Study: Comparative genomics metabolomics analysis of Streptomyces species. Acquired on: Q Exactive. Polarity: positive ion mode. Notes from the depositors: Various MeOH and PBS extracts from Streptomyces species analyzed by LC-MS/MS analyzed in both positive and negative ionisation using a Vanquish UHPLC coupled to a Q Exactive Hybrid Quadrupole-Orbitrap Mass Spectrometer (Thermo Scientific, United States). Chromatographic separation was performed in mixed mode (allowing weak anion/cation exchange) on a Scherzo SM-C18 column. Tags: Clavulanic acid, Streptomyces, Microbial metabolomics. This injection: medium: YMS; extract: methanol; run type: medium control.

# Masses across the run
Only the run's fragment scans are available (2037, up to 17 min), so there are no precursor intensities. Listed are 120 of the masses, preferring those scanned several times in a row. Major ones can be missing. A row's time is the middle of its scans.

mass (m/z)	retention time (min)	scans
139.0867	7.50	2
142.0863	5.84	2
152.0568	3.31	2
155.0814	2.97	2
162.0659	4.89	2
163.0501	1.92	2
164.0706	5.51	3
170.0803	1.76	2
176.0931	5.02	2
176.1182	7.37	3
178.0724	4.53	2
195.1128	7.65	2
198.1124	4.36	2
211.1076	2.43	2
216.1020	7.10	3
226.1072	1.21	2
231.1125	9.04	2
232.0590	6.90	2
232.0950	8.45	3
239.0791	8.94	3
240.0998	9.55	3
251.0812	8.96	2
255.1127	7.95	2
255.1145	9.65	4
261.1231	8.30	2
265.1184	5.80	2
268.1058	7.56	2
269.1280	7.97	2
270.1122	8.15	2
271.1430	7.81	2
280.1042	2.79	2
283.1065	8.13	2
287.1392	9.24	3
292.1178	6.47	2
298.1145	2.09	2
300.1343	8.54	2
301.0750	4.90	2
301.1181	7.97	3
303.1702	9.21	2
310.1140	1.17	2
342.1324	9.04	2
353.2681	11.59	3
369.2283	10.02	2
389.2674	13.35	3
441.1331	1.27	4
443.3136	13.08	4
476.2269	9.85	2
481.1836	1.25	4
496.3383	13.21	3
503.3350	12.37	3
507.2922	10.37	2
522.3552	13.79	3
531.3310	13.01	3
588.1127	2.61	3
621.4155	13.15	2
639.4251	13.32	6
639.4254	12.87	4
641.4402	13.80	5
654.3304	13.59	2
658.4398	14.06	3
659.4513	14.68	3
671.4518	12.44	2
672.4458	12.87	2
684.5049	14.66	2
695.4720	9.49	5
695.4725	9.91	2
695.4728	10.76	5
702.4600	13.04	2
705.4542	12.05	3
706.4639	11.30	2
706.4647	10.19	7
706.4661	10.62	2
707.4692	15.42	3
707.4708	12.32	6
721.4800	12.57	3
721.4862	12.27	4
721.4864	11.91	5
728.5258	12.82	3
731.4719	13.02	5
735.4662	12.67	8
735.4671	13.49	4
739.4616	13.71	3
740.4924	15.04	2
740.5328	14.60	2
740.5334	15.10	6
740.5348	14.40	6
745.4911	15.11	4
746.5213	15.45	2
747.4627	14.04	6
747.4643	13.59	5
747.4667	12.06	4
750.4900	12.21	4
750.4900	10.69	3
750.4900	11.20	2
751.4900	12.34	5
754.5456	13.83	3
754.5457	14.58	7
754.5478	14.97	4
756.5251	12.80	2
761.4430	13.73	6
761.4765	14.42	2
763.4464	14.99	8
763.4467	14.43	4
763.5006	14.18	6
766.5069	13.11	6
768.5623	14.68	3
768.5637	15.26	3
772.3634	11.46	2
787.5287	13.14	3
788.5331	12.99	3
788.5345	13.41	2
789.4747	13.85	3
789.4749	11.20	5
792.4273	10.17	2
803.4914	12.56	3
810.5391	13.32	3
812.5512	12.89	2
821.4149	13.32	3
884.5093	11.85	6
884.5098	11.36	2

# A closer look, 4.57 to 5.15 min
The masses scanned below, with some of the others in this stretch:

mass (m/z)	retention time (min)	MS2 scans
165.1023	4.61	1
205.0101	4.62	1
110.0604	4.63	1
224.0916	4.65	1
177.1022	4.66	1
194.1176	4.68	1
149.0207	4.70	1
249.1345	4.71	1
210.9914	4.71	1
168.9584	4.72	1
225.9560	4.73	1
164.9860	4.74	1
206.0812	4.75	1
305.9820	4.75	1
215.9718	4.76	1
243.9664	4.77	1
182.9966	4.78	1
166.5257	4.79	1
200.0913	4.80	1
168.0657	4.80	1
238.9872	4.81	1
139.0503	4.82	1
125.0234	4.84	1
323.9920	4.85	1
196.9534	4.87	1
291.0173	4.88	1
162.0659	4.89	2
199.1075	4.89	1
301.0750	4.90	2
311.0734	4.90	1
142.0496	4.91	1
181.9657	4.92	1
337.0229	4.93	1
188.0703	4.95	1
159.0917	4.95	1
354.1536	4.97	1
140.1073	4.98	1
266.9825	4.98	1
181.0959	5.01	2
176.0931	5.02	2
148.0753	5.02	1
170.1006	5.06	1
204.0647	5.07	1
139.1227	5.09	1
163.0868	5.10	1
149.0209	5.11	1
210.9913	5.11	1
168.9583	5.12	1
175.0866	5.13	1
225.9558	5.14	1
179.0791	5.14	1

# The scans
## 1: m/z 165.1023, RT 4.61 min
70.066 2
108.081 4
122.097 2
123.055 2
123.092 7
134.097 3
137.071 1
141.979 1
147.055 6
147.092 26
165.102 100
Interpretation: Fragments: 147.092 C9H11N2+, 123.092 C7H11N2+. Ion formula C9H13N2O+; adduct and structure open. (p = 0.99)

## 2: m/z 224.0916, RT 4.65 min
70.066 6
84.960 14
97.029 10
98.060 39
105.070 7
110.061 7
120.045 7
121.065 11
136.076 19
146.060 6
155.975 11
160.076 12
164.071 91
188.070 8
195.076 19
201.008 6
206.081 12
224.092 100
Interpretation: Peaks explained: 164.071 C9H10NO2+, 98.060 C5H8NO+. Ion formula C11H14NO4+; adduct and structure open. (p = 0.99)

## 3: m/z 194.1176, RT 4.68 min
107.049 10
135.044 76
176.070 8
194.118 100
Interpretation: Ion formula C11H16NO2+; adduct and structure open. (p = 1.00)

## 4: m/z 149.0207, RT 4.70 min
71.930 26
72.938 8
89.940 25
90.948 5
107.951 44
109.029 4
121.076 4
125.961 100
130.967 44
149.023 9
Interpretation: Likely inorganic or metal-containing ion. (p = 0.80)

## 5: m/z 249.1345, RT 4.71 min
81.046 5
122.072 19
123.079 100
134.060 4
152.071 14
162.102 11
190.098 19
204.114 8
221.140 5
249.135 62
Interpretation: By mass alone: 162.102 C9H12N3+, 152.071 C8H10NO2+, 122.072 C6H8N3+. Tentative formulas, best first: C12H17N4O2+, score 0.75.

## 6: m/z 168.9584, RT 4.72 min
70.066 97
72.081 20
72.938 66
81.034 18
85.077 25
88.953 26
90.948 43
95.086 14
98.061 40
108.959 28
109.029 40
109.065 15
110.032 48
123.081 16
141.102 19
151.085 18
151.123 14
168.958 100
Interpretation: Not annotated.

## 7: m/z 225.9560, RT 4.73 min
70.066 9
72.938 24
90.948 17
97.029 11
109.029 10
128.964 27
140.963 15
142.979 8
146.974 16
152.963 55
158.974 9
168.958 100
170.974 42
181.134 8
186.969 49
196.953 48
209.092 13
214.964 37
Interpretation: Likely inorganic or metal-containing ion. (p = 0.80)

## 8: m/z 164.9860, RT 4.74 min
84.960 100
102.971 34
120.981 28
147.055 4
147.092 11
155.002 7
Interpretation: Likely calcium adduct ion: CaC6H5O3+. (p = 0.83)

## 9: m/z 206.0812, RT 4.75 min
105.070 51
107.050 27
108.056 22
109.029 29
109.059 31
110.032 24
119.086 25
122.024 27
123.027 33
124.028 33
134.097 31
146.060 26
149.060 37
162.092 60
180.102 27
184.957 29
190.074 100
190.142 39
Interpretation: Neutral losses: CO2 to 162.092, C2H4O2 to 146.060. Assigned product ions: 162.092 C10H12NO+, 149.060 C9H9O2+, 134.097 C9H12N+, 105.070 C8H9+. Ion C11H12NO3+, likely [M+H]+ of C11H11NO3; structure open. (p = 0.74)

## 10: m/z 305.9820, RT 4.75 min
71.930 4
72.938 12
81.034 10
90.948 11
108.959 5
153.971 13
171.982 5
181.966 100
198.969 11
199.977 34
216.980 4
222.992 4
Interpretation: Likely inorganic or metal-containing ion. (p = 0.80)

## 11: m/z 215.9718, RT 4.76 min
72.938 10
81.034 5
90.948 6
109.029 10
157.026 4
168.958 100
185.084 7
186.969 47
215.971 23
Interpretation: Likely inorganic or metal-containing ion. (p = 0.65)

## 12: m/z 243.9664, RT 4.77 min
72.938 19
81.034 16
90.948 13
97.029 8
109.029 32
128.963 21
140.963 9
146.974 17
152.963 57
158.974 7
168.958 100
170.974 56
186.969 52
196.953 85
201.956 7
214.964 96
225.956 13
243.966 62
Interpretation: Likely inorganic or metal-containing ion. (p = 0.80)

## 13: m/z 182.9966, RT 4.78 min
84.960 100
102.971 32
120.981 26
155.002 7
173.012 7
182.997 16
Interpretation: Likely inorganic or metal-containing ion. (p = 0.65)

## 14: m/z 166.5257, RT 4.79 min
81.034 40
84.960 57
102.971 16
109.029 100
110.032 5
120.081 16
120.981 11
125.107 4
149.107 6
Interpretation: No confident match or formula.

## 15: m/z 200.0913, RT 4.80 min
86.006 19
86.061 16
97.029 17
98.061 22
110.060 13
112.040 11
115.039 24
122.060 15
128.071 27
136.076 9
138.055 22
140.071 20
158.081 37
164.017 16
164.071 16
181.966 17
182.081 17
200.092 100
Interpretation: Assigned ions: 158.081 C7H12NO3+, 128.071 C6H10NO2+, 115.039 C5H7O3+. Ion formula C9H14NO4+; adduct and structure open. (p = 0.94)

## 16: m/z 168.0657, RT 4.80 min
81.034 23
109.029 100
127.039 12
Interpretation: Ion formula C8H10NO3+; adduct and structure open. (p = 0.99)

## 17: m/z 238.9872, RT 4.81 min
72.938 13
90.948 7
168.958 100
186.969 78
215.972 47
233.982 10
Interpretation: Likely inorganic or metal-containing ion. (p = 0.65)

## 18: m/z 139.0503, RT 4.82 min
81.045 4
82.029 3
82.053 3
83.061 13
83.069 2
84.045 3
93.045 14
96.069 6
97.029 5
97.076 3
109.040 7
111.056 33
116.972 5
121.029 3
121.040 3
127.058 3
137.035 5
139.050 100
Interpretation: Fragment formulas: 111.056 C5H7N2O+, 93.045 C5H5N2+. Ion C6H7N2O2+, likely [M+H]+ of C6H6N2O2; structure open. (p = 0.84)

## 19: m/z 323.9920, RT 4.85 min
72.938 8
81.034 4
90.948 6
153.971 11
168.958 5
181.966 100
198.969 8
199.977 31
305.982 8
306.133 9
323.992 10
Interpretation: Likely inorganic or metal-containing ion. (p = 0.65)

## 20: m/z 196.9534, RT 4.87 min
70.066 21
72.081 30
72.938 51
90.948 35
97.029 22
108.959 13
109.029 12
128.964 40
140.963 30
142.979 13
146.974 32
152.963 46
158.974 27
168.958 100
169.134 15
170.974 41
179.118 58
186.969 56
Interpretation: Neutral losses: CO to 168.958, CO2 to 152.963.

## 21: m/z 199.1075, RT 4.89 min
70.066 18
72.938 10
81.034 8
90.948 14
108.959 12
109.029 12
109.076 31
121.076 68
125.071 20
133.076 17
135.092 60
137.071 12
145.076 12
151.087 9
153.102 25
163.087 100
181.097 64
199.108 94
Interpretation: Assigned ions: 181.097 C9H13N2O2+, 163.087 C9H11N2O+, 121.076 C7H9N2+. Ion C9H15N2O3+, likely [M+H]+ of C9H14N2O3; structure open. (p = 0.97).
Ranked candidates for C9H14N2O3 [M+H]+:
  2-Methyl-3-(2',3',4'-trihydroxybutyl)pyrazine, Cc1nccnc1CC(O)C(O)CO 0.26
  4-(6-methylpyrazin-2-yl)butane-1,2,3-triol, Cc1cncc(CC(O)C(O)CO)n1 0.22
  something else 0.52

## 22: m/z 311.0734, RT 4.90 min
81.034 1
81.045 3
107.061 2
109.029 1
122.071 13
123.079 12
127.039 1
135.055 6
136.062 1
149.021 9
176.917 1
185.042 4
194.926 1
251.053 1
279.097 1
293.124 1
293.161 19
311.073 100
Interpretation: Neutral losses: C6H10O5 to 149.021. Tentative composition C12H16NaO8+. This ion alone may not settle the call.

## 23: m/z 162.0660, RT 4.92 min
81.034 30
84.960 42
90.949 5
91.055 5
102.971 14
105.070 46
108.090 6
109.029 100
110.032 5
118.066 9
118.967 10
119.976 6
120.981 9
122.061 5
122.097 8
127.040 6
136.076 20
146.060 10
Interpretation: Ion formula C8H8N3O+; adduct and structure open. This scan alone may not settle the call. Much of the strong signal is not assigned to this ion.

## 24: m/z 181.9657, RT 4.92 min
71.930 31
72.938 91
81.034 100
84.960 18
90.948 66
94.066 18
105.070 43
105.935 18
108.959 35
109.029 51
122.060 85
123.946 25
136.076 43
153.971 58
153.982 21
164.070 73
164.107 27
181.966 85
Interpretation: Neutral losses: CO to 153.971.

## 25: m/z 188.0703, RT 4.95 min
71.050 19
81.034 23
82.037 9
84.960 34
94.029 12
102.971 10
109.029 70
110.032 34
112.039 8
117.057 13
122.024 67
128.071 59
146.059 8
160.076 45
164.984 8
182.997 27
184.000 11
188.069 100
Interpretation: Neutral losses: CO to 160.076. By mass alone: 109.029 C6H5O2+, 94.029 C5H4NO+, 81.034 C5H5O+. Tentative formulas, best first: C11H10NO2+, score 0.90.

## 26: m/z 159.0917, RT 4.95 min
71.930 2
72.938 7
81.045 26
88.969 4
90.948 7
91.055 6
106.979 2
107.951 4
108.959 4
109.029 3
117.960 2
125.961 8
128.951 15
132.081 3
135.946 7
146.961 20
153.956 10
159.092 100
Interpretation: Neutral losses: HCN to 132.081, C6H6 to 81.045. Peaks explained: 132.081 C9H10N+, 91.055 C7H7+, 81.045 C4H5N2+. Ion C10H11N2+, likely [M+H]+ of C10H10N2; structure open.

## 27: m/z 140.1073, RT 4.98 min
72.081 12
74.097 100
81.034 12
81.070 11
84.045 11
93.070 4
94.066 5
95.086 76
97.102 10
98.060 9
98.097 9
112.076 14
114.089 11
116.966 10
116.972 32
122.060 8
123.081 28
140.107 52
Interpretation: Ion formula C8H14NO+; adduct and structure open. (p = 0.98)

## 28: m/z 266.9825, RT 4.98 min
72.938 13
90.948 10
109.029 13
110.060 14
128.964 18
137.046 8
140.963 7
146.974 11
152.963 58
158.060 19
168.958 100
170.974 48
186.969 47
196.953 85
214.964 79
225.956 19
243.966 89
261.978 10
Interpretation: Likely inorganic or metal-containing ion. (p = 0.80)

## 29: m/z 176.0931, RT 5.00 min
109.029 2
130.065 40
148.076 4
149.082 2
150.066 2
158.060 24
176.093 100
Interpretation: By mass alone: 130.065 C9H8N+.

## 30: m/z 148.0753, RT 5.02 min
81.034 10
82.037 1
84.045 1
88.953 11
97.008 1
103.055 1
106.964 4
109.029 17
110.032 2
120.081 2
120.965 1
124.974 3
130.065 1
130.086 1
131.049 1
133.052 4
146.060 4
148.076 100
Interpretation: Neutral losses: CO to 120.081. Tentative composition C9H10NO+. This spectrum alone may not be enough to confirm it.

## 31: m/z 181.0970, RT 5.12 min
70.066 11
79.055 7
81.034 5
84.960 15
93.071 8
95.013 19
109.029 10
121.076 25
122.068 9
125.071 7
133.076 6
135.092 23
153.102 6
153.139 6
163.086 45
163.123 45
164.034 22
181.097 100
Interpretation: Neutral losses: H2O to 163.086, CO to 153.102, CH2O2 to 135.092, C2H4O2 to 121.076. Ion formula C9H13N2O2+; adduct and structure open. (p = 0.99)

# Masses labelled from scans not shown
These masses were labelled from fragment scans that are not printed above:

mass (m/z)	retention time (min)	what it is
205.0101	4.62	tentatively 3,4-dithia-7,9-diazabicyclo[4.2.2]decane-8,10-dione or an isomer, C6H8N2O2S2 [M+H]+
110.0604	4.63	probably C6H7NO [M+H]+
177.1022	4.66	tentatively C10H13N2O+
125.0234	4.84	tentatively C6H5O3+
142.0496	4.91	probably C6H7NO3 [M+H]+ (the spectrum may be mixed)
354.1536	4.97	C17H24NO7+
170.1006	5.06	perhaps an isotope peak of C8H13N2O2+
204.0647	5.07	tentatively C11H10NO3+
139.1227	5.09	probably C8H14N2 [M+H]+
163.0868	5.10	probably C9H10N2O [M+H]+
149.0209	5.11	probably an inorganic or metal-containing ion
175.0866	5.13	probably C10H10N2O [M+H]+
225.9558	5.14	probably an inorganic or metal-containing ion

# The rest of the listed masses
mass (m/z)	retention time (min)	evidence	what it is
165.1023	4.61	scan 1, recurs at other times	C9H13N2O+ (perhaps background, or a peak's tail)
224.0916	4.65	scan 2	C11H14NO4+
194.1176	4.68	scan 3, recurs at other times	C11H16NO2+ (perhaps background, or a peak's tail)
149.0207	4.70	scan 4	probably an inorganic or metal-containing ion
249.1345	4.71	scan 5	unassigned
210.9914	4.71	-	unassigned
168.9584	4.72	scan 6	unassigned
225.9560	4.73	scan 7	probably an inorganic or metal-containing ion
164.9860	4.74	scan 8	probably a calcium adduct ion
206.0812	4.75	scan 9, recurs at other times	probably C11H11NO3 [M+H]+ (perhaps background, or a peak's tail)
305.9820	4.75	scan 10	probably an inorganic or metal-containing ion
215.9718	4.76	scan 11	probably an inorganic or metal-containing ion
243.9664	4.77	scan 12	probably an inorganic or metal-containing ion
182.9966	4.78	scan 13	probably an inorganic or metal-containing ion
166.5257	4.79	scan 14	unassigned
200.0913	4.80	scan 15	C9H14NO4+
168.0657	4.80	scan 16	C8H10NO3+
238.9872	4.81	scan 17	probably an inorganic or metal-containing ion
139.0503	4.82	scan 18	probably C6H6N2O2 [M+H]+
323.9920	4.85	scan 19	probably an inorganic or metal-containing ion
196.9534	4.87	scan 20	unassigned
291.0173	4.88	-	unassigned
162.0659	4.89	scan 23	probably C8H8N3O+ (the spectrum may be mixed)
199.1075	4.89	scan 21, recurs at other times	probably C9H14N2O3 [M+H]+ (perhaps background, or a peak's tail)
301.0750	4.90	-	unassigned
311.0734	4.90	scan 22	tentatively C12H16NaO8+
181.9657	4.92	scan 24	unassigned
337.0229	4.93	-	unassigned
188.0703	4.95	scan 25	unassigned
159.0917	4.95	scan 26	probably C10H10N2 [M+H]+
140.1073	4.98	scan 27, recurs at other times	C8H14NO+ (perhaps background, or a peak's tail)
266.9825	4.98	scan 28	probably an inorganic or metal-containing ion
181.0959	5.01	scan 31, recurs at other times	C9H13N2O2+ (perhaps background, or a peak's tail)
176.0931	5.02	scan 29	unassigned
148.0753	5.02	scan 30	tentatively C9H10NO+
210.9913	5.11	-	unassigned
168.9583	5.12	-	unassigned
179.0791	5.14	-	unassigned